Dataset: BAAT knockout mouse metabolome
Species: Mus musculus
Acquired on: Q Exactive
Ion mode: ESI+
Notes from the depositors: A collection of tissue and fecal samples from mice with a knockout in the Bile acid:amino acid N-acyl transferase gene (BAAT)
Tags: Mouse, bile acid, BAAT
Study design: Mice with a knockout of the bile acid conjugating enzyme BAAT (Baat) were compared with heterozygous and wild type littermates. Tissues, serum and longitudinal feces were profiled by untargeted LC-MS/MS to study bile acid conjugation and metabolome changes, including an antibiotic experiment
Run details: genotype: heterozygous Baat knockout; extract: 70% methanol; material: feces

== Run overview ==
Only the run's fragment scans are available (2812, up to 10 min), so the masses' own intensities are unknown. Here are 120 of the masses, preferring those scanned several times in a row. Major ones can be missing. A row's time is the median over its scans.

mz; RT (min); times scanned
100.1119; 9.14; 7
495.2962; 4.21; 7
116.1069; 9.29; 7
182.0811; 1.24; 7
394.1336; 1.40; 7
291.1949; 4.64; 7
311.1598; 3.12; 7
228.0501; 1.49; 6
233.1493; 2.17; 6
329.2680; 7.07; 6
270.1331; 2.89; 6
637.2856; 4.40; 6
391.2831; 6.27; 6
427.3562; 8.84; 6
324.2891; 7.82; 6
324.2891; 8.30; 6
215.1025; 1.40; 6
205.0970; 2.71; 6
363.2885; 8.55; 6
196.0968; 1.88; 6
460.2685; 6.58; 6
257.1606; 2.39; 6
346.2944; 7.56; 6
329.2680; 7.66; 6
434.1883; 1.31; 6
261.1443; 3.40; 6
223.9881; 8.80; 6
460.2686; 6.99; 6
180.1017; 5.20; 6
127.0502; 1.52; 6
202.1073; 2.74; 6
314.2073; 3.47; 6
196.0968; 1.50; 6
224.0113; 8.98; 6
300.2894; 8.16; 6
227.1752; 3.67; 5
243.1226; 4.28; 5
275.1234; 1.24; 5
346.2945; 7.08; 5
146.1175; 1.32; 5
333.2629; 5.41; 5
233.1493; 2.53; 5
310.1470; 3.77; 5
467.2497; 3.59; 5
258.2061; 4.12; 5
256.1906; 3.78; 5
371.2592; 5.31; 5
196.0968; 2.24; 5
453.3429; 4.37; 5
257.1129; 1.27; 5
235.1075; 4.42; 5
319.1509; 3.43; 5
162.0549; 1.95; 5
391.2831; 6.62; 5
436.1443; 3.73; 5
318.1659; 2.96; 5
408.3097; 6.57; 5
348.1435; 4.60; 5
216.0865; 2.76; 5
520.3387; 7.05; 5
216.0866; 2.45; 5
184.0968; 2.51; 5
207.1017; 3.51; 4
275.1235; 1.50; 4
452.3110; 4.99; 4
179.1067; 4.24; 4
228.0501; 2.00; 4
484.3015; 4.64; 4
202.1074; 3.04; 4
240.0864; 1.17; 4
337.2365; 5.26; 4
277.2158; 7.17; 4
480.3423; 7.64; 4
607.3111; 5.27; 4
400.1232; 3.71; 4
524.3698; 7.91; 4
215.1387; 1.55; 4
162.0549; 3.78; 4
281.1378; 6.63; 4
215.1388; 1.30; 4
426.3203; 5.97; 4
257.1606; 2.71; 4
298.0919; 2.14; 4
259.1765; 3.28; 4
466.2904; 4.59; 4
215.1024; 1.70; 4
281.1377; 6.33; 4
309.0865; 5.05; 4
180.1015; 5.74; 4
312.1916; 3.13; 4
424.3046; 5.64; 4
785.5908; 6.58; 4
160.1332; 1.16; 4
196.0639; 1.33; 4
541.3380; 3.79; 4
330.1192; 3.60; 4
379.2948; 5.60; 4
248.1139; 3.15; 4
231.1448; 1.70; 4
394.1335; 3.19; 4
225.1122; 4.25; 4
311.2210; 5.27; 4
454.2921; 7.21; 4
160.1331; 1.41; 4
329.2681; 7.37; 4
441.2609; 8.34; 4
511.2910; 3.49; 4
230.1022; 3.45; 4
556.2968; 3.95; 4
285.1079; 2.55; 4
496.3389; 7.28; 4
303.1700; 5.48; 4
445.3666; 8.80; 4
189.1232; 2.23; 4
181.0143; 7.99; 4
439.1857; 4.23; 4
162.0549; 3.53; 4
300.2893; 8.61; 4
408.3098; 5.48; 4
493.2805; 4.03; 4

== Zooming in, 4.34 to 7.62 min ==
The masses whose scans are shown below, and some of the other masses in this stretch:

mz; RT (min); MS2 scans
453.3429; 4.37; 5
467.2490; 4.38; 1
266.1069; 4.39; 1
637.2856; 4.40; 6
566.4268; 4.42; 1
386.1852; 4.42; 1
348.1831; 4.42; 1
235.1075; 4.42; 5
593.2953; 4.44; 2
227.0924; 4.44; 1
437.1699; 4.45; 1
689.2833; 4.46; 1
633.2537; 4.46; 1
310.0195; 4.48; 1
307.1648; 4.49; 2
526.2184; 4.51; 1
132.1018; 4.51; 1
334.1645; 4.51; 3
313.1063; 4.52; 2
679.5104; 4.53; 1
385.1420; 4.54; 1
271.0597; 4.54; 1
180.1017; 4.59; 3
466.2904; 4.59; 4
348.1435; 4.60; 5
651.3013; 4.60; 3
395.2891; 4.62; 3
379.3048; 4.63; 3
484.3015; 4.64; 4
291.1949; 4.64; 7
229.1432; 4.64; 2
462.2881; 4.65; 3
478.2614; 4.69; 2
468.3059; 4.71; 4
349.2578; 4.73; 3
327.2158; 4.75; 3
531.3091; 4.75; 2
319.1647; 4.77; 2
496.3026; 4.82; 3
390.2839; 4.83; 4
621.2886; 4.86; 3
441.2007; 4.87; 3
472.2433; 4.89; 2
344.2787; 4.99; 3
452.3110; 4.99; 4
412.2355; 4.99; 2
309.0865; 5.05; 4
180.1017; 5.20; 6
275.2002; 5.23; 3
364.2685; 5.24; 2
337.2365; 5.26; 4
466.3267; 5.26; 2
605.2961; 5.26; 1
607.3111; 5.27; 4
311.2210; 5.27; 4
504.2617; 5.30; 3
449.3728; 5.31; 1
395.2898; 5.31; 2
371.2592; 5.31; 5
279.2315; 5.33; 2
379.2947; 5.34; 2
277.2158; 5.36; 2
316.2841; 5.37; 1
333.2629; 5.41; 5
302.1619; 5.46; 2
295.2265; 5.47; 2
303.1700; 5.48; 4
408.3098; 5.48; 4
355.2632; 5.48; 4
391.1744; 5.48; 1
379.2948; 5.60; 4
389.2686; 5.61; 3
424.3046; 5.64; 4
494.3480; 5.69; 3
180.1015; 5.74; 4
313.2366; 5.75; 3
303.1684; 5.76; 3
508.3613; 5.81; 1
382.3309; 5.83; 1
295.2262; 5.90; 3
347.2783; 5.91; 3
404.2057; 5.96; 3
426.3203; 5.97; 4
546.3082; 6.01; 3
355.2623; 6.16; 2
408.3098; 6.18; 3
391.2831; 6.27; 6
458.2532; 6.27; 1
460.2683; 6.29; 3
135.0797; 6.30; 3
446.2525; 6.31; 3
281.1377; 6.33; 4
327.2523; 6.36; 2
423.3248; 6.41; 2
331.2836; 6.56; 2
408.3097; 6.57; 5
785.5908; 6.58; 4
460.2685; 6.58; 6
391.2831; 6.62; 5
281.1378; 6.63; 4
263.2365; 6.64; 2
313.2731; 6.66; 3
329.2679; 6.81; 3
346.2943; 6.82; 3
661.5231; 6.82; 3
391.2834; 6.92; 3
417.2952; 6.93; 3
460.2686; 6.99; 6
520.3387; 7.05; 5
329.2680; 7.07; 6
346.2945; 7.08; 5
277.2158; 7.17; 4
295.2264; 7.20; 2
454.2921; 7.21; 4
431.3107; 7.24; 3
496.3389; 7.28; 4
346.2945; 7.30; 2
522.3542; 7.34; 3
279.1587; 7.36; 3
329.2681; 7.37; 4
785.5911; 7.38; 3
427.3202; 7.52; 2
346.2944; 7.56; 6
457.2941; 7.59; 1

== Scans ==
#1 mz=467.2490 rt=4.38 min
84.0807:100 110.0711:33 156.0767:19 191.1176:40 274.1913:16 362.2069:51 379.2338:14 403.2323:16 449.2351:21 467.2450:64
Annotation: Mass differences fit CH2O2 + H2O to 403.2323. Candidate ion formulas, none certain: C22H35N4O7+ 0.72. If right, neutral C22H34N4O7, [M+H]+. Under C22H35N4O7+: assigned ions: 403.2323 C21H31N4O4+, 379.2338 C19H31N4O4+, 362.2069 C19H28N3O4+, 274.1913 C16H24N3O+, 191.1176 C11H15N2O+, 156.0767 C6H10N3O2+, 110.0711 C5H8N3+, 84.0807 C5H10N+.

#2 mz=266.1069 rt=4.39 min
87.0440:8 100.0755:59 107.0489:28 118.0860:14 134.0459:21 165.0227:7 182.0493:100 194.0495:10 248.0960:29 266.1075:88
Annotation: Tentatively CSc1nc(NCC=C(C)CO)c2[nH]cnc2n1 (C11H15N5OS, [M+H]+). Class: Imidazopyrimidines.
Annotated peaks: 100.0755 C5H10NO+ (loss of C6H6N4S) | 107.0489 C7H7O+ (loss of C4H9N5S) | 134.0459 C5H4N5+ (loss of C6H12OS) | 165.0227 C6H5N4S+ (loss of C5H11NO) | 182.0493 C6H8N5S+ (loss of C5H8O) | 194.0495 C7H8N5S+ (loss of C4H8O) | 248.0960 C11H14N5S+ (loss of H2O) | 266.1075 C11H16N5OS+ precursor
Possible structures for C11H15N5OS [M+H]+ (probability): CSc1nc(NCC=C(C)CO)c2[nH]cnc2n1 (0.66) | C=C(C)CC(O)Nc1nc(SC)nc2nc[nH]c12 (0.03) | other (0.31)

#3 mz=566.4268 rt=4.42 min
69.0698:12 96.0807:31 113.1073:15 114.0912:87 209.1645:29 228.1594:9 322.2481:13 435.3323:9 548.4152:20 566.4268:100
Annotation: Tentatively O=C1CCCCCNC(=O)CCCCCNC(=O)CCCCCNC(=O)CCCCCNC(=O)CCCCCN1 (C30H55N5O5, [M+H]+).
Annotated peaks: 69.0698 C5H9+ | 96.0807 C6H10N+ | 113.1073 C6H13N2+ | 114.0912 C6H12NO+ | 209.1645 C12H21N2O+ | 228.1594 C12H22NO3+ | 322.2481 C18H32N3O2+ | 435.3323 C24H43N4O3+ (loss of C6H13NO2) | 548.4152 C30H54N5O4+ (loss of H2O) | 566.4268 C30H56N5O5+ precursor
Possible structures for C30H55N5O5 [M+H]+ (probability): O=C1CCCCCNC(=O)CCCCCNC(=O)CCCCCNC(=O)CCCCCNC(=O)CCCCCN1 (0.56) | other (0.44)

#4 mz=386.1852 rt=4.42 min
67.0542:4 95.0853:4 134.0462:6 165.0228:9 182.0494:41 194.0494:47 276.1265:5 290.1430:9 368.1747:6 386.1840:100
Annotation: Mass differences fit H2O to 368.1747. Candidate ion formulas, none certain: C16H28N5O4S+ 0.67. If right, neutral C16H27N5O4S, [M+H]+. Under C16H28N5O4S+: assigned ions: 368.1747 C16H26N5O3S+, 290.1430 C14H20N5S+, 194.0494 C7H8N5S+, 182.0494 C6H8N5S+, 165.0228 C6H5N4S+, 134.0462 C5H4N5+, 95.0853 C7H11+, 67.0542 C5H7+.

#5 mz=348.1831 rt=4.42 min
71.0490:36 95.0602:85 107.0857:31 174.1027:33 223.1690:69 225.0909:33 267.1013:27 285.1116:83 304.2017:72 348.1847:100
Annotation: Likely formula C16H29NO5S ([M+H]+, ion C16H30NO5S+). A better scan would help confirm this.
Annotated peaks: 71.0490 C4H7O+ | 107.0857 C8H11+ | 223.1690 C14H23O2+ (loss of C2H7NO3S) | 348.1847 C16H30NO5S+ precursor

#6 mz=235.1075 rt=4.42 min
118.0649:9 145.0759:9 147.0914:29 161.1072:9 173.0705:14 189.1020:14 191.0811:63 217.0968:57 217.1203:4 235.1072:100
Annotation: Tentatively 4-(2-hydroxyethyl)-6,7-dimethyl-1H-quinoxaline-2,3-dione, Cc1cc2[nH]c(=O)c(=O)n(CCO)c2cc1C (C12H14N2O3, [M+H]+).
Annotated peaks: 118.0649 C8H8N+ (loss of C4H7NO3) | 145.0759 C9H9N2+ (loss of C3H6O3) | 147.0914 C9H11N2+ (loss of C3H4O3) | 161.1072 C10H13N2+ (loss of C2H2O3) | 173.0705 C10H9N2O+ (loss of C2H6O2) | 189.1020 C11H13N2O+ (loss of CH2O2) | 191.0811 C10H11N2O2+ (loss of C2H4O) | 217.0968 C12H13N2O2+ (loss of H2O) | 235.1072 C12H15N2O3+ precursor
Possible structures for C12H14N2O3 [M+H]+ (probability): 4-(2-hydroxyethyl)-6,7-dimethyl-1H-quinoxaline-2,3-dione, Cc1cc2[nH]c(=O)c(=O)n(CCO)c2cc1C (0.58) | other (0.42)

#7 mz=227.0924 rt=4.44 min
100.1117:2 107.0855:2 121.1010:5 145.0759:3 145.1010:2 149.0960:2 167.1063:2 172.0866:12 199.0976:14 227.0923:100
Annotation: Likely formula C12H10N4O ([M+H]+, ion C12H11N4O+).
Annotated peaks: 145.0759 C9H9N2+ (loss of C3H2N2O) | 172.0866 C10H10N3+ (loss of C2HNO) | 199.0976 C11H11N4+ (loss of CO) | 227.0923 C12H11N4O+ precursor

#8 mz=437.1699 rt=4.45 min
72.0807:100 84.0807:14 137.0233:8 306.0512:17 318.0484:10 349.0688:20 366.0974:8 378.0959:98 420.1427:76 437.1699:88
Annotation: Likely formula C24H24N2O6 ([M+H]+, ion C24H25N2O6+).
Annotated peaks: 72.0807 C4H10N+ | 84.0807 C5H10N+ | 137.0233 C7H5O3+ | 306.0512 C18H10O5+• | 366.0974 C20H16NO6+ (loss of C4H9N) | 378.0959 C21H16NO6+ (loss of C3H9N) | 420.1427 C24H22NO6+ (loss of NH3) | 437.1699 C24H25N2O6+ precursor

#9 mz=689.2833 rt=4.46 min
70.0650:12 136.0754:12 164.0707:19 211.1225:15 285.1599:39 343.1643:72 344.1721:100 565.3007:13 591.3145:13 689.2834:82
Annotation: By mass alone: 136.0754 C8H10NO+, 70.0650 C4H8N+. Candidate ion formulas, none certain: C33H45N4O10S+ 0.09.

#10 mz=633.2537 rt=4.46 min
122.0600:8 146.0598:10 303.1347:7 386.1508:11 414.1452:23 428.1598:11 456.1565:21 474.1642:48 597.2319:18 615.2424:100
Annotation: Likely formula C33H36N4O9 ([M+H]+, ion C33H37N4O9+).
Annotated peaks: 122.0600 C7H8NO+ | 146.0598 C9H8NO+ | 414.1452 C24H20N3O4+ | 428.1598 C25H22N3O4+ | 474.1642 C26H24N3O6+ (loss of C7H13NO3) | 597.2319 C33H33N4O7+ (loss of 2 H2O) | 615.2424 C33H35N4O8+ (loss of H2O)

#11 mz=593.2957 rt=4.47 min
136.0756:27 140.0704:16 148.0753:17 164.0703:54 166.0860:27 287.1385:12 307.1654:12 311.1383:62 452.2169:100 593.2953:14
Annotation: Likely formula C32H40N4O7 ([M+H]+, ion C32H41N4O7+). Class: Tetrapyrroles and derivatives.
Annotated peaks: 136.0756 C8H10NO+ | 140.0704 C7H10NO2+ | 148.0753 C9H10NO+ | 164.0703 C9H10NO2+ | 166.0860 C9H12NO2+ | 287.1385 C16H19N2O3+ | 307.1654 C16H23N2O4+ | 311.1383 C18H19N2O3+ | 452.2169 C25H30N3O5+ (loss of C7H11NO2) | 593.2953 C32H41N4O7+ precursor

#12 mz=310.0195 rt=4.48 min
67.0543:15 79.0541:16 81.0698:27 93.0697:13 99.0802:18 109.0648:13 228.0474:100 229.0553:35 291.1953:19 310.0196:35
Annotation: By mass alone: 109.0648 C7H9O+, 99.0802 C6H11O+, 93.0697 C7H9+, 81.0698 C6H9+, 79.0541 C6H7+, 67.0543 C5H7+. Candidate ion formulas, none certain: C13H12NO4S2+ 0.15; C7H13NNaO9S+ 0.14.

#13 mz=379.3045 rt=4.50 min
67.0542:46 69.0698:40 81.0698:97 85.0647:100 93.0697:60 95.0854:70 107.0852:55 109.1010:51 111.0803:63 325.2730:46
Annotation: Mass differences fit 3 H2O to 325.2730. By mass alone: 111.0803 C7H11O+, 109.1010 C8H13+, 107.0852 C8H11+, 95.0854 C7H11+, 93.0697 C7H9+, 85.0647 C5H9O+, 81.0698 C6H9+, 69.0698 C5H9+, 67.0542 C5H7+.

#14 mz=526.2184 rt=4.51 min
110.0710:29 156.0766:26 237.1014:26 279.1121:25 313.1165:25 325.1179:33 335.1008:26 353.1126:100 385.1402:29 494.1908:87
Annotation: By mass alone: 156.0766 C6H10N3O2+, 110.0710 C5H8N3+. Often a marker: 110.0710 (histidine immonium); isomers are possible.

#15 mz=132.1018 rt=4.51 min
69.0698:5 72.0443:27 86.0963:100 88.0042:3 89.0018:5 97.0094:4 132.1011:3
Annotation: Tentatively Leucine, CC(C)CC(N)C(=O)O or a related isomer (C6H13NO2, [M+H]+). Class: Carboxylic acids and derivatives.
Annotated peaks: 69.0698 C5H9+ (loss of CH5NO2) | 72.0443 C3H6NO+ (loss of C3H8O) | 86.0963 C5H12N+ (loss of CH2O2) | 132.1011 C6H14NO2+ precursor

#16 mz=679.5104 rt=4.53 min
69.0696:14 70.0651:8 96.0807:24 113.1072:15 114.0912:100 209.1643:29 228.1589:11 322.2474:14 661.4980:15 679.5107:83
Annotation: Likely O=C1CCCCCNC(=O)CCCCCNC(=O)CCCCCNC(=O)CCCCCNC(=O)CCCCCNC(=O)CCCCCN1 (C36H66N6O6, [M+H]+). Class: Lactams.
Annotated peaks: 69.0696 C5H9+ | 70.0651 C4H8N+ | 96.0807 C6H10N+ | 113.1072 C6H13N2+ | 114.0912 C6H12NO+ | 209.1643 C12H21N2O+ | 228.1589 C12H22NO3+ | 661.4980 C36H65N6O5+ (loss of H2O) | 679.5107 C36H67N6O6+ precursor
Possible structures for C36H66N6O6 [M+H]+ (probability): O=C1CCCCCNC(=O)CCCCCNC(=O)CCCCCNC(=O)CCCCCNC(=O)CCCCCNC(=O)CCCCCN1 (0.74) | other (0.26)

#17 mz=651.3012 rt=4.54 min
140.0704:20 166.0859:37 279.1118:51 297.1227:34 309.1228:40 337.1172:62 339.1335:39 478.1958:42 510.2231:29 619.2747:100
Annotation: Likely formula C34H42N4O9 ([M+H]+, ion C34H43N4O9+). Class: Tetrapyrroles and derivatives.
Annotated peaks: 140.0704 C7H10NO2+ | 166.0859 C9H12NO2+ | 279.1118 C17H15N2O2+ | 297.1227 C17H17N2O3+ | 309.1228 C18H17N2O3+ | 337.1172 C19H17N2O4+ | 339.1335 C19H19N2O4+ | 478.1958 C26H28N3O6+ (loss of C8H15NO3) | 510.2231 C27H32N3O7+ (loss of C7H11NO2) | 619.2747 C33H39N4O8+ (loss of CH4O)
Possible structures for C34H42N4O9 [M+H]+ (probability): COC(=O)C1C(=O)c2c([nH]c(CC3NC(=O)C(C)=C3CCO)c2C)C1c1[nH]c(CC2NC(=O)C(CCO)=C2C)c(C)c1CCC(=O)O (in silico) (0.06) | COC(=O)C1C(=O)c2c([nH]c(Cc3[nH]c(C=O)c(C)c3CCO)c2C)C1c1[nH]c(CC2NC(=O)C(CO)C2C)c(C)c1CCC(=O)O (in silico) (0.04) | other (0.90)

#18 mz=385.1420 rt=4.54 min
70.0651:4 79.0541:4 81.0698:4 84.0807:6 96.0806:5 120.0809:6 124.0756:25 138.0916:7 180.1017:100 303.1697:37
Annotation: Candidate ion formulas, none certain: C17H25N2O6S+ 0.62. If right, neutral C17H24N2O6S, [M+H]+. Under C17H25N2O6S+: fragments: 303.1697 C17H23N2O3+, 180.1017 C10H14NO2+, 138.0916 C8H12NO+, 124.0756 C7H10NO+, 120.0809 C8H10N+, 96.0806 C6H10N+, 84.0807 C5H10N+, 81.0698 C6H9+.

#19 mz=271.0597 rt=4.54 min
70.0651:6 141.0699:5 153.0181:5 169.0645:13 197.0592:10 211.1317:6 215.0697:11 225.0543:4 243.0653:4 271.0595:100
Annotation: Mass differences fit CO to 243.0653, CH2O2 to 225.0543, C2H2O3 to 197.0592. By mass alone: 141.0699 C11H9+, 70.0651 C4H8N+. Often a marker: 70.0651 (proline immonium); isomers are possible.

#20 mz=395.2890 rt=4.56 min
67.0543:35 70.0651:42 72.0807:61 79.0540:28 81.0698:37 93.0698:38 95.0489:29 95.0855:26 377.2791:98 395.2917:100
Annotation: Best ion formula, uncertain: C22H39N2O4+. A better scan would help confirm this.
Annotated peaks: 67.0543 C5H7+ | 70.0651 C4H8N+ | 72.0807 C4H10N+ | 79.0540 C6H7+ | 81.0698 C6H9+ | 93.0698 C7H9+ | 95.0489 C6H7O+ | 95.0855 C7H11+ | 377.2791 C22H37N2O3+ (loss of H2O) | 395.2917 C22H39N2O4+ precursor

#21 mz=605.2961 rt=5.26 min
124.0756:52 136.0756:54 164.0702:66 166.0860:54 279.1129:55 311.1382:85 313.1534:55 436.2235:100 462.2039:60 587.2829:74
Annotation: Likely formula C33H40N4O7 ([M+H]+, ion C33H41N4O7+). Class: Tetrapyrroles and derivatives.
Annotated peaks: 124.0756 C7H10NO+ | 136.0756 C8H10NO+ | 164.0702 C9H10NO2+ | 166.0860 C9H12NO2+ | 279.1129 C17H15N2O2+ | 311.1382 C18H19N2O3+ | 313.1534 C18H21N2O3+ | 436.2235 C25H30N3O4+ (loss of C8H11NO3) | 462.2039 C28H30O6+•

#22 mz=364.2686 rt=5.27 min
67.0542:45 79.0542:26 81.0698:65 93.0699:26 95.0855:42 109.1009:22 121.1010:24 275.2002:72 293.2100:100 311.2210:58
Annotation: Likely formula C18H34O6 ([M+NH4]+, ion C18H38NO6+). Class: Fatty Acyls.
Annotated peaks: 67.0542 C5H7+ | 79.0542 C6H7+ | 81.0698 C6H9+ | 93.0699 C7H9+ | 95.0855 C7H11+ | 109.1009 C8H13+ | 121.1010 C9H13+ | 275.2002 C18H27O2+ | 293.2100 C18H29O3+ | 311.2210 C18H31O4+ (loss of 2 H2O + NH3)
Possible structures for C18H34O6 [M+NH4]+ (probability): Phloionic acid, O=C(O)CCCCCCCC(O)C(O)CCCCCCCC(=O)O (0.46) | other (0.54)

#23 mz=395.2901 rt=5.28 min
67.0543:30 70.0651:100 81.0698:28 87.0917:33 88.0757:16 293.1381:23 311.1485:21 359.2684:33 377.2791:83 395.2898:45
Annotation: The ion is C22H39N2O4+.
Annotated peaks: 67.0543 C5H7+ | 70.0651 C4H8N+ | 81.0698 C6H9+ | 87.0917 C4H11N2+ | 88.0757 C4H10NO+ | 359.2684 C22H35N2O2+ (loss of 2 H2O) | 377.2791 C22H37N2O3+ (loss of H2O) | 395.2898 C22H39N2O4+ precursor

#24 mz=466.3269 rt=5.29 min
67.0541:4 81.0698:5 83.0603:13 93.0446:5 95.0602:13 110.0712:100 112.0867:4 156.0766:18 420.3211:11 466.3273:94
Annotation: The ion is C25H44N3O5+.
Annotated peaks: 67.0541 C5H7+ | 81.0698 C6H9+ | 83.0603 C4H7N2+ | 93.0446 C5H5N2+ | 95.0602 C5H7N2+ | 110.0712 C5H8N3+ | 112.0867 C5H10N3+ | 156.0766 C6H10N3O2+ | 420.3211 C24H42N3O3+ (loss of CH2O2) | 466.3273 C25H44N3O5+ precursor

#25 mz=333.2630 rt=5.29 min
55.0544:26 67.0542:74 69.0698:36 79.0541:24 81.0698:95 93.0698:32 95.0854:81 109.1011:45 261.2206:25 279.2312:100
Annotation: Likely formula C18H36O5 ([M+H]+, ion C18H37O5+). Class: Fatty Acyls.
Annotated peaks: 55.0544 C4H7+ | 67.0542 C5H7+ | 69.0698 C5H9+ | 79.0541 C6H7+ | 81.0698 C6H9+ | 93.0698 C7H9+ | 95.0854 C7H11+ | 109.1011 C8H13+ | 261.2206 C18H29O+ | 279.2312 C18H31O2+ (loss of 3 H2O)
Possible structures for C18H36O5 [M+H]+ (probability): CCCCCC(O)C(O)CC(O)CCCCCCCCC(=O)O (in silico) (0.05) | 9,10,13-trihydroxystearic acid, CCCCCC(O)CCC(O)C(O)CCCCCCCC(=O)O (0.04) | 9,12,13-trihydroxyoctadecanoic acid, CCCCCC(O)C(O)CCC(O)CCCCCCCC(=O)O (in silico) (0.03) | other (0.88)

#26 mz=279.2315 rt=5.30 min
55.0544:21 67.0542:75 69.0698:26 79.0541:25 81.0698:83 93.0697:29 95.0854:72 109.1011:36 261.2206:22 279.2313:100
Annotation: The ion is C18H31O2+. Class: Fatty Acyls.
Annotated peaks: 55.0544 C4H7+ | 67.0542 C5H7+ | 69.0698 C5H9+ | 79.0541 C6H7+ | 81.0698 C6H9+ (loss of C12H22O2) | 93.0697 C7H9+ (loss of C11H22O2) | 95.0854 C7H11+ (loss of C11H20O2) | 109.1011 C8H13+ (loss of C10H18O2) | 261.2206 C18H29O+ (loss of H2O) | 279.2313 C18H31O2+ precursor

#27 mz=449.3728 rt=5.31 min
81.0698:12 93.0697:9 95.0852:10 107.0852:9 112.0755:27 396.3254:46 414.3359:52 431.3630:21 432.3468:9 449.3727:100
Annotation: Likely formula C27H48N2O3 ([M+H]+, ion C27H49N2O3+). Class: Steroids and steroid derivatives.
Annotated peaks: 81.0698 C6H9+ | 93.0697 C7H9+ | 95.0852 C7H11+ | 107.0852 C8H11+ | 112.0755 C6H10NO+ | 396.3254 C27H42NO+ (loss of 2 H2O + NH3) | 414.3359 C27H44NO2+ (loss of H2O + NH3) | 431.3630 C27H47N2O2+ (loss of H2O) | 432.3468 C27H46NO3+ (loss of NH3) | 449.3727 C27H49N2O3+ precursor
Possible structures for C27H48N2O3 [M+H]+ (probability): CC(CCC(=O)NCCCN)C1CCC2C3CCC4CC(O)CCC4(C)C3CC(O)C12C (in silico) (0.08) | CC(CCC(=O)NCCCN)C1CCC2C3C(O)CC4CCCCC4(C)C3CC(O)C12C (in silico) (0.06) | other (0.86)

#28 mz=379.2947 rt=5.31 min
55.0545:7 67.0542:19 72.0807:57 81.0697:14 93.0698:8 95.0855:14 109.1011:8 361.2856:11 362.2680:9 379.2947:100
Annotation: The ion is C22H39N2O3+.
Annotated peaks: 55.0545 C4H7+ | 67.0542 C5H7+ | 72.0807 C4H10N+ | 81.0697 C6H9+ | 93.0698 C7H9+ | 95.0855 C7H11+ | 109.1011 C8H13+ | 361.2856 C22H37N2O2+ (loss of H2O) | 362.2680 C22H36NO3+ (loss of NH3) | 379.2947 C22H39N2O3+ precursor

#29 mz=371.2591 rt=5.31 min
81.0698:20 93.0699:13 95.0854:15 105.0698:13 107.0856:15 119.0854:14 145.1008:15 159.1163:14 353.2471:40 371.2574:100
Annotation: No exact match. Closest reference: cholic acid, CC(CCC(=O)O)C1CCC2C3C(O)CC4CC(O)CCC4(C)C3CC(O)C12C ([M+H-2H2O]+ 373.2737), shifted by -2.0157 (-H2). That gives C24H35O3+. The link is tentative.
Annotated peaks: 81.0698 C6H9+ | 93.0699 C7H9+ | 95.0854 C7H11+ | 105.0698 C8H9+ | 107.0856 C8H11+ | 119.0854 C9H11+ | 145.1008 C11H13+ | 159.1163 C12H15+ | 371.2574 C24H35O3+ precursor

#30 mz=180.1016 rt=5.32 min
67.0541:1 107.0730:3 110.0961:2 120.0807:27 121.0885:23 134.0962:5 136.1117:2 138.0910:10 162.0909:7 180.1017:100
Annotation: The ion is C10H14NO2+. Class: Pyridines and derivatives. Possibly formed in the source.
Annotated peaks: 67.0541 C5H7+ (loss of C5H7NO2) | 110.0961 C7H12N+ (loss of C3H2O2) | 120.0807 C8H10N+ (loss of C2H4O2) | 121.0885 C8H11N+• | 134.0962 C9H12N+ (loss of CH2O2) | 136.1117 C9H14N+ (loss of CO2) | 138.0910 C8H12NO+ (loss of C2H2O) | 162.0909 C10H12NO+ (loss of H2O) | 180.1017 C10H14NO2+ precursor

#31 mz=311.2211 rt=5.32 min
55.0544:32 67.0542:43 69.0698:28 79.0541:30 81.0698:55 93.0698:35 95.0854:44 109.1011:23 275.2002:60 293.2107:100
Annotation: Appears at about the same time as scan 22, and the two masses fit one molecule, C18H34O6, as [M+NH4]+ there and [M+H-2H2O]+ here. So this ion is probably C18H31O4+.
Annotated peaks: 55.0544 C4H7+ | 67.0542 C5H7+ | 69.0698 C5H9+ | 79.0541 C6H7+ | 81.0698 C6H9+ | 93.0698 C7H9+ | 95.0854 C7H11+ | 109.1011 C8H13+ | 275.2002 C18H27O2+ (loss of 2 H2O) | 293.2107 C18H29O3+ (loss of H2O)

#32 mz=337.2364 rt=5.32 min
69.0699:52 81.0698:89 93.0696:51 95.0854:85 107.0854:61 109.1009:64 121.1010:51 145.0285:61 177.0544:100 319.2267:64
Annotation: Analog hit: FA 18:3;O2 | [M+H-H2O]+ | delta +44.0262 | +C2H4O. Ion formula C20H33O4+. Treat the relationship as a lead only.
Annotated peaks: 69.0699 C5H9+ | 81.0698 C6H9+ | 93.0696 C7H9+ | 95.0854 C7H11+ | 107.0854 C8H11+ | 109.1009 C8H13+ | 121.1010 C9H13+ | 319.2267 C20H31O3+ (loss of H2O)

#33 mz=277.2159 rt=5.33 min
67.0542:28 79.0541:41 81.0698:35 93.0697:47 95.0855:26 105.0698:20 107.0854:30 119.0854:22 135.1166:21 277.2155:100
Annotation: The ion is C18H29O2+.
Annotated peaks: 67.0542 C5H7+ | 79.0541 C6H7+ (loss of C12H22O2) | 81.0698 C6H9+ (loss of C12H20O2) | 93.0697 C7H9+ (loss of C11H20O2) | 95.0855 C7H11+ (loss of C11H18O2) | 105.0698 C8H9+ (loss of C10H20O2) | 107.0854 C8H11+ (loss of C10H18O2) | 119.0854 C9H11+ (loss of C9H18O2) | 135.1166 C10H15+ (loss of C8H14O2) | 277.2155 C18H29O2+ precursor

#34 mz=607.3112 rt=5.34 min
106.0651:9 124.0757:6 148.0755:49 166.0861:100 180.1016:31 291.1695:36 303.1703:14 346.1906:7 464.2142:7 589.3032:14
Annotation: Likely formula C33H42N4O7 ([M+H]+, ion C33H43N4O7+). Class: Tetrapyrroles and derivatives.
Annotated peaks: 106.0651 C7H8N+ | 124.0757 C7H10NO+ | 148.0755 C9H10NO+ | 166.0861 C9H12NO2+ | 180.1016 C10H14NO2+ | 291.1695 C16H23N2O3+ | 303.1703 C17H23N2O3+ | 346.1906 C22H24N3O+ | 589.3032 C33H41N4O6+ (loss of H2O)

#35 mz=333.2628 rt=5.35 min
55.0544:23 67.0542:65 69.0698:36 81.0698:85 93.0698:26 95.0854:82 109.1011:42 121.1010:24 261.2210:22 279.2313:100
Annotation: Likely formula C18H36O5 ([M+H]+, ion C18H37O5+). Class: Fatty Acyls.
Annotated peaks: 55.0544 C4H7+ | 67.0542 C5H7+ | 69.0698 C5H9+ | 81.0698 C6H9+ | 93.0698 C7H9+ | 95.0854 C7H11+ | 109.1011 C8H13+ | 121.1010 C9H13+ | 261.2210 C18H29O+ | 279.2313 C18H31O2+ (loss of 3 H2O)
Possible structures for C18H36O5 [M+H]+ (probability): CCCCCC(O)C(O)CC(O)CCCCCCCCC(=O)O (in silico) (0.05) | 9,10,13-trihydroxystearic acid, CCCCCC(O)CCC(O)C(O)CCCCCCCC(=O)O (0.04) | 9,12,13-trihydroxyoctadecanoic acid, CCCCCC(O)C(O)CCC(O)CCCCCCCC(=O)O (in silico) (0.03) | other (0.88)

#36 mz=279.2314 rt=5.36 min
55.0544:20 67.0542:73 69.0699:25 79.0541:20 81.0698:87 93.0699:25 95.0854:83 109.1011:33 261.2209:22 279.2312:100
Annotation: The ion is C18H31O2+. Class: Fatty Acyls.
Annotated peaks: 55.0544 C4H7+ | 67.0542 C5H7+ | 69.0699 C5H9+ | 79.0541 C6H7+ | 81.0698 C6H9+ (loss of C12H22O2) | 93.0699 C7H9+ (loss of C11H22O2) | 95.0854 C7H11+ (loss of C11H20O2) | 109.1011 C8H13+ (loss of C10H18O2) | 261.2209 C18H29O+ (loss of H2O) | 279.2312 C18H31O2+ precursor

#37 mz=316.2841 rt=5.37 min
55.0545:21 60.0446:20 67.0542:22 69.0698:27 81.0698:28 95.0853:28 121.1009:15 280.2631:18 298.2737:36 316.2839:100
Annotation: Level 3: related to SPB 17:1;O2, with +CH2O (+30.0106 Da). That gives C18H37NO3 ([M+H]+). The scaffold is a hypothesis.
Annotated peaks: 55.0545 C4H7+ | 60.0446 C2H6NO+ | 67.0542 C5H7+ | 69.0698 C5H9+ | 81.0698 C6H9+ | 95.0853 C7H11+ | 121.1009 C9H13+ | 280.2631 C18H34NO+ (loss of 2 H2O) | 298.2737 C18H36NO2+ (loss of H2O) | 316.2839 C18H38NO3+ precursor

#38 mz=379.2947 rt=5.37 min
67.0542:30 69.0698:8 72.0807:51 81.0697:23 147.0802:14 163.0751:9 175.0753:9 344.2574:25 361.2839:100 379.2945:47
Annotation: Best ion formula, uncertain: C22H39N2O3+.
Annotated peaks: 67.0542 C5H7+ | 69.0698 C5H9+ | 72.0807 C4H10N+ | 81.0697 C6H9+ | 147.0802 C10H11O+ | 163.0751 C10H11O2+ | 175.0753 C11H11O2+ | 344.2574 C22H34NO2+ (loss of H2O + NH3) | 361.2839 C22H37N2O2+ (loss of H2O) | 379.2945 C22H39N2O3+ precursor

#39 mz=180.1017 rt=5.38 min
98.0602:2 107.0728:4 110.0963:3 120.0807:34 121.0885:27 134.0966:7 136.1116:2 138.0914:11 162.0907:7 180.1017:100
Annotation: The ion is C10H14NO2+. Class: Pyridines and derivatives. Possibly formed in the source.
Annotated peaks: 98.0602 C5H8NO+ (loss of C5H6O) | 107.0728 C7H9N+• | 110.0963 C7H12N+ (loss of C3H2O2) | 120.0807 C8H10N+ (loss of C2H4O2) | 121.0885 C8H11N+• | 134.0966 C9H12N+ (loss of CH2O2) | 136.1116 C9H14N+ (loss of CO2) | 138.0914 C8H12NO+ (loss of C2H2O) | 162.0907 C10H12NO+ (loss of H2O) | 180.1017 C10H14NO2+ precursor

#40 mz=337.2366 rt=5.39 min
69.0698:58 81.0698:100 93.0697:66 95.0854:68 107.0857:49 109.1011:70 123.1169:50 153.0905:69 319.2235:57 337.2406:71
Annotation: C20H34O5, [M+H-H2O]+: CC1CCC2(CO)C(C(=O)O)=CCCC2C1(C)CCC(CO)CCO or an isomer (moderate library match). Belongs to Lipids and lipid-like molecules > Prenol lipids.
Annotated peaks: 69.0698 C5H9+ | 81.0698 C6H9+ | 93.0697 C7H9+ | 95.0854 C7H11+ | 107.0857 C8H11+ | 109.1011 C8H13+ | 123.1169 C9H15+ | 337.2406 C20H33O4+ precursor

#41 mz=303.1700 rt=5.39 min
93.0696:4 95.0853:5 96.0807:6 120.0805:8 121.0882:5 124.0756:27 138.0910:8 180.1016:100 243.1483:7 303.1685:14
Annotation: The ion is C17H23N2O3+. Possibly formed in the source.
Annotated peaks: 93.0696 C7H9+ | 95.0853 C7H11+ | 96.0807 C6H10N+ | 120.0805 C8H10N+ (loss of C9H13NO3) | 124.0756 C7H10NO+ (loss of C10H13NO2) | 138.0910 C8H12NO+ (loss of C9H11NO2) | 180.1016 C10H14NO2+ (loss of C7H9NO) | 243.1483 C15H19N2O+ (loss of C2H4O2) | 303.1685 C17H23N2O3+ precursor

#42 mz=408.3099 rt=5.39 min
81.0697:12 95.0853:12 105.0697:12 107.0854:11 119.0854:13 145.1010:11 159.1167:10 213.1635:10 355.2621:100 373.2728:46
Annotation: The ion is C24H42NO4+. Class: Steroids and steroid derivatives.
Annotated peaks: 81.0697 C6H9+ | 95.0853 C7H11+ | 105.0697 C8H9+ | 107.0854 C8H11+ | 119.0854 C9H11+ | 145.1010 C11H13+ | 159.1167 C12H15+ | 213.1635 C16H21+ | 355.2621 C24H35O2+ (loss of 2 H2O + NH3) | 373.2728 C24H37O3+ (loss of H2O + NH3)

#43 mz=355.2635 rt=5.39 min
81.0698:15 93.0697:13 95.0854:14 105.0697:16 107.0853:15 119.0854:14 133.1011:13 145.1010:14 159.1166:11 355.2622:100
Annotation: The ion is C24H35O2+. Class: Steroids and steroid derivatives. Possibly formed in the source.
Annotated peaks: 81.0698 C6H9+ | 93.0697 C7H9+ | 95.0854 C7H11+ | 105.0697 C8H9+ | 107.0853 C8H11+ | 119.0854 C9H11+ | 133.1011 C10H13+ | 145.1010 C11H13+ | 159.1166 C12H15+ (loss of C12H20O2) | 355.2622 C24H35O2+ precursor

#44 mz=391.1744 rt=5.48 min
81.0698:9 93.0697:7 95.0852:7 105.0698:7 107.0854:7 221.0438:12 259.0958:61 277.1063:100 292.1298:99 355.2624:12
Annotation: Likely formula C21H26O7 ([M+H]+, ion C21H27O7+).
Annotated peaks: 81.0698 C6H9+ | 93.0697 C7H9+ | 95.0852 C7H11+ | 105.0698 C8H9+ | 107.0854 C8H11+ | 221.0438 C11H9O5+ (loss of C10H18O2) | 259.0958 C15H15O4+ (loss of C6H12O3) | 277.1063 C15H17O5+ (loss of C6H10O2) | 292.1298 C16H20O5+•

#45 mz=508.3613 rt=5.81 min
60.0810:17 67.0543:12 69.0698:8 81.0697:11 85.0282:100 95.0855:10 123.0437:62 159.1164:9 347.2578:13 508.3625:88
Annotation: CAR 22:4;O2, C29H49NO6, [M+H]+; acylcarnitine by its class-specific fragments. Only the carbons, unsaturation and extra oxygens of the chain are known.
Annotated peaks: 60.0810 C3H10N+ | 67.0543 C5H7+ | 69.0698 C5H9+ | 81.0697 C6H9+ | 85.0282 C4H5O2+ | 95.0855 C7H11+ | 123.0437 C7H7O2+ | 159.1164 C12H15+ | 347.2578 C22H35O3+ (loss of C7H15NO3) | 508.3625 C29H50NO6+ precursor

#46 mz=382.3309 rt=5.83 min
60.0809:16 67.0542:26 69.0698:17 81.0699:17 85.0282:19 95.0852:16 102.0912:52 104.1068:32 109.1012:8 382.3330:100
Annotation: The ion is C23H44NO3+. Class: Fatty Acyls.
Annotated peaks: 60.0809 C3H10N+ | 67.0542 C5H7+ | 69.0698 C5H9+ | 81.0699 C6H9+ | 85.0282 C4H5O2+ | 95.0852 C7H11+ | 102.0912 C5H12NO+ | 104.1068 C5H14NO+ | 109.1012 C8H13+ | 382.3330 C23H44NO3+ precursor

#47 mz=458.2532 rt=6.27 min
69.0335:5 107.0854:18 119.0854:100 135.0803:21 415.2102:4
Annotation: Best formula C25H33N5O2 as [M+Na]+; not identified further.
Annotated peaks: 69.0335 C4H5O+ | 107.0854 C8H11+ | 119.0854 C9H11+ | 135.0803 C9H11O+

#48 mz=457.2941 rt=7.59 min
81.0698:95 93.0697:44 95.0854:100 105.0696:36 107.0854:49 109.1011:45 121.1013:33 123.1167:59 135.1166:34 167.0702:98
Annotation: Best ion formula, uncertain: C28H41O5+.
Annotated peaks: 81.0698 C6H9+ | 93.0697 C7H9+ | 95.0854 C7H11+ | 105.0696 C8H9+ | 107.0854 C8H11+ | 109.1011 C8H13+ | 121.1013 C9H13+ | 123.1167 C9H15+ | 135.1166 C10H15+ | 167.0702 C9H11O3+

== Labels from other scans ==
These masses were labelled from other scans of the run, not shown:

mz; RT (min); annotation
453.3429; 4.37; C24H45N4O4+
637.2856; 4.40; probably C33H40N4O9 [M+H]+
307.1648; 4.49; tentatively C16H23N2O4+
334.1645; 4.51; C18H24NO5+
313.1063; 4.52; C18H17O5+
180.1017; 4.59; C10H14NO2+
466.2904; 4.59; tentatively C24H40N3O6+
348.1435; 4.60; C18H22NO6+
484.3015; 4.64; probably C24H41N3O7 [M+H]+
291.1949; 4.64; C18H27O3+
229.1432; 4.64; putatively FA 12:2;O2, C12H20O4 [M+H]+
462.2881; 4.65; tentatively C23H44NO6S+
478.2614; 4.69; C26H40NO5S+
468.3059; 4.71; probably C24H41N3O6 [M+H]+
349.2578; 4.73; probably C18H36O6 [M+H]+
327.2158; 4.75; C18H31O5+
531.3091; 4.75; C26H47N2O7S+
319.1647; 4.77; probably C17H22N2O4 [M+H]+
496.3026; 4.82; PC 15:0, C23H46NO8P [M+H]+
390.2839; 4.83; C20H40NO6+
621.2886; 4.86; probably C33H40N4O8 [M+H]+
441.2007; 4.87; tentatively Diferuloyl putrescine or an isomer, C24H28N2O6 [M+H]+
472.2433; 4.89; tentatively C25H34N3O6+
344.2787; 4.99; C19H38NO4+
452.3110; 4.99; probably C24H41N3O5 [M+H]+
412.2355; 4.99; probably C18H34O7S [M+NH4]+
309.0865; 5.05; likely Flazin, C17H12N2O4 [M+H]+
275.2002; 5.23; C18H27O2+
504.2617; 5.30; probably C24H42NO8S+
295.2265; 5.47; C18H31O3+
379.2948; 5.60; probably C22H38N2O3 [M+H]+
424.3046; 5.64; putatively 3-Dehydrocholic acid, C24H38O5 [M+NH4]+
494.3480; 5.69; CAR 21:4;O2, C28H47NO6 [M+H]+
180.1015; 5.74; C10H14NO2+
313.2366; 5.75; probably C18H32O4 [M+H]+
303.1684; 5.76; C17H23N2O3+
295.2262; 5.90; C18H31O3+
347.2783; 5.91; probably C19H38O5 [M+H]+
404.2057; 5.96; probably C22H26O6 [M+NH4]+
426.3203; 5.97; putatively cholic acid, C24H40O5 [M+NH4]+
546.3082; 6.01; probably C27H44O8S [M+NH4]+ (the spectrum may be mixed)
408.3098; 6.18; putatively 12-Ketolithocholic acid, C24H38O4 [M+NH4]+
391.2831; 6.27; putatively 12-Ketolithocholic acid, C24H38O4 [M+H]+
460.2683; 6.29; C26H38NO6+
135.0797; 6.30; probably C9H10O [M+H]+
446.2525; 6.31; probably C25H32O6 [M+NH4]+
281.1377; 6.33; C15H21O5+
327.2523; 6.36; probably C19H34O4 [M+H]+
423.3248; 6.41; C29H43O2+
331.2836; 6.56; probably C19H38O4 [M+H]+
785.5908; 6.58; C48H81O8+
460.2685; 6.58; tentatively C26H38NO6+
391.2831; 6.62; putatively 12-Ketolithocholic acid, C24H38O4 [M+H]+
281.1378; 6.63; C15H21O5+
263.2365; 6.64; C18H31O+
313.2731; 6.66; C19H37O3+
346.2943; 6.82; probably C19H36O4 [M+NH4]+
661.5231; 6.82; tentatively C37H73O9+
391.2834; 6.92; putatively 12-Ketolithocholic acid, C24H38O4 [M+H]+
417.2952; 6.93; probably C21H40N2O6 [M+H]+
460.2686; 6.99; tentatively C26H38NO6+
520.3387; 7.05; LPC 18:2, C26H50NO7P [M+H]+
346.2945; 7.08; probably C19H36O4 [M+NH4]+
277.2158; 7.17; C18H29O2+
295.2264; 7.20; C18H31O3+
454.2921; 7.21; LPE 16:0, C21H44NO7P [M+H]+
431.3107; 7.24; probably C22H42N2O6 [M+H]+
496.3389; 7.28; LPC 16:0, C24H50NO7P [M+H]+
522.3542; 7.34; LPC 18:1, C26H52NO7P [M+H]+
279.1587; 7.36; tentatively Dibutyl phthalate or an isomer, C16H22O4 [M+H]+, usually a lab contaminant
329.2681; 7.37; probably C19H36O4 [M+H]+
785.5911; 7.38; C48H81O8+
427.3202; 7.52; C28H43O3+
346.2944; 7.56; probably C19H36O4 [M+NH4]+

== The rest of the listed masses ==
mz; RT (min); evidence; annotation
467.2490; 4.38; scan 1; no label
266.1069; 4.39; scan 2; tentatively CSc1nc(NCC=C(C)CO)c2[nH]cnc2n1, C11H15N5OS [M+H]+
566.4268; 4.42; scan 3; tentatively O=C1CCCCCNC(=O)CCCCCNC(=O)CCCCCNC(=O)CCCCCNC(=O)CCCCCN1, C30H55N5O5 [M+H]+, usually a lab contaminant
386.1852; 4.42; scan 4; no label
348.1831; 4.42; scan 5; probably C16H29NO5S [M+H]+
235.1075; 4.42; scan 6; tentatively 4-(2-hydroxyethyl)-6,7-dimethyl-1H-quinoxaline-2,3-dione, C12H14N2O3 [M+H]+
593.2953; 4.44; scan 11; probably C32H40N4O7 [M+H]+
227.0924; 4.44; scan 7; probably C12H10N4O [M+H]+
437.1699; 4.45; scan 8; probably C24H24N2O6 [M+H]+
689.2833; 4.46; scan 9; no label
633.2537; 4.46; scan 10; probably C33H36N4O9 [M+H]+
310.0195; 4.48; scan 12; no label
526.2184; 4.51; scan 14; no label
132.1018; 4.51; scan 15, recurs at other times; tentatively Leucine or an isomer, C6H13NO2 [M+H]+ (perhaps background, or a peak's tail)
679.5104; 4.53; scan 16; likely O=C1CCCCCNC(=O)CCCCCNC(=O)CCCCCNC(=O)CCCCCNC(=O)CCCCCNC(=O)CCCCCN1, C36H66N6O6 [M+H]+, usually a lab contaminant
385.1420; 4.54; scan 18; no label
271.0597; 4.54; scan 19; no label
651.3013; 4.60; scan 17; probably C34H42N4O9 [M+H]+
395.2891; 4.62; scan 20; tentatively C22H39N2O4+
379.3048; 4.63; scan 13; no label
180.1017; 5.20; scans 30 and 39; C10H14NO2+
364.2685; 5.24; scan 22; probably C18H34O6 [M+NH4]+
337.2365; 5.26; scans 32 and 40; tentatively CC1CCC2(CO)C(C(=O)O)=CCCC2C1(C)CCC(CO)CCO or an isomer, C20H34O5 [M+H-H2O]+
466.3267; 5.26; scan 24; C25H44N3O5+
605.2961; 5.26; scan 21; probably C33H40N4O7 [M+H]+
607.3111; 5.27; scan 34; probably C33H42N4O7 [M+H]+
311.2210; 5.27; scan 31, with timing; probably [M+H-2H2O]+ of the molecule that gives 364.2685 (C18H34O6)
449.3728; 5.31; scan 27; probably C27H48N2O3 [M+H]+
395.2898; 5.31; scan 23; C22H39N2O4+
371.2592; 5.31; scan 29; C24H35O3+
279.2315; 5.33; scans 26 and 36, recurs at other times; C18H31O2+ (perhaps background, or a peak's tail)
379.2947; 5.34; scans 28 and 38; C22H39N2O3+
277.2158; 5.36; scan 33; C18H29O2+
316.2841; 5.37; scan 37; probably C18H37NO3 [M+H]+
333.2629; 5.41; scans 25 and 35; probably C18H36O5 [M+H]+
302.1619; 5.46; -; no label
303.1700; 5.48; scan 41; C17H23N2O3+
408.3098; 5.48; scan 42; C24H42NO4+
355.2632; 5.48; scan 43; C24H35O2+
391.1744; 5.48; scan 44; probably C21H26O7 [M+H]+
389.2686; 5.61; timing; probably [M+H-H2O]+ of the molecule that gives 424.3046 (putatively 3-Dehydrocholic acid)
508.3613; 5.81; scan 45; CAR 22:4;O2, C29H49NO6 [M+H]+
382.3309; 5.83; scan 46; C23H44NO3+
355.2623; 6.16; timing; probably [M+H-2H2O]+ of the molecule that gives 408.3098 (putatively 12-Ketolithocholic acid)
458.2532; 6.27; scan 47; probably C25H33N5O2 [M+Na]+
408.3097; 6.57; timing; probably [M+NH4]+ of the molecule that gives 391.2831 (putatively 12-Ketolithocholic acid)
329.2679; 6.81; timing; probably [M+H]+ of the molecule that gives 346.2943 (C19H36O4)
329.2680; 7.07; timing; probably [M+H]+ of the molecule that gives 346.2945 (C19H36O4)
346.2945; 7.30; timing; probably [M+NH4]+ of the molecule that gives 329.2681 (C19H36O4)
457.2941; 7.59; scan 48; tentatively C28H41O5+

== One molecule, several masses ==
- At 5.24 min, 2 masses probably come from one molecule, C18H34O6: 364.2685 [M+NH4]+ and 311.2210 [M+H-2H2O]+.
- At 5.64 min, 2 masses probably come from one molecule, putatively 3-Dehydrocholic acid (C24H38O5): 424.3046 [M+NH4]+ and 389.2686 [M+H-H2O]+.
- At 6.18 min, 2 masses probably come from one molecule, putatively 12-Ketolithocholic acid (C24H38O4): 408.3098 [M+NH4]+ and 355.2623 [M+H-2H2O]+.
- At 6.62 min, 2 masses probably come from one molecule, putatively 12-Ketolithocholic acid (C24H38O4): 391.2831 [M+H]+ and 408.3097 [M+NH4]+.
- At 6.82 min, 2 masses probably come from one molecule, C19H36O4: 346.2943 [M+NH4]+ and 329.2679 [M+H]+.
- At 7.08 min, 2 masses probably come from one molecule, C19H36O4: 346.2945 [M+NH4]+ and 329.2680 [M+H]+.
- At 7.37 min, 2 masses probably come from one molecule, C19H36O4: 329.2681 [M+H]+ and 346.2945 [M+NH4]+.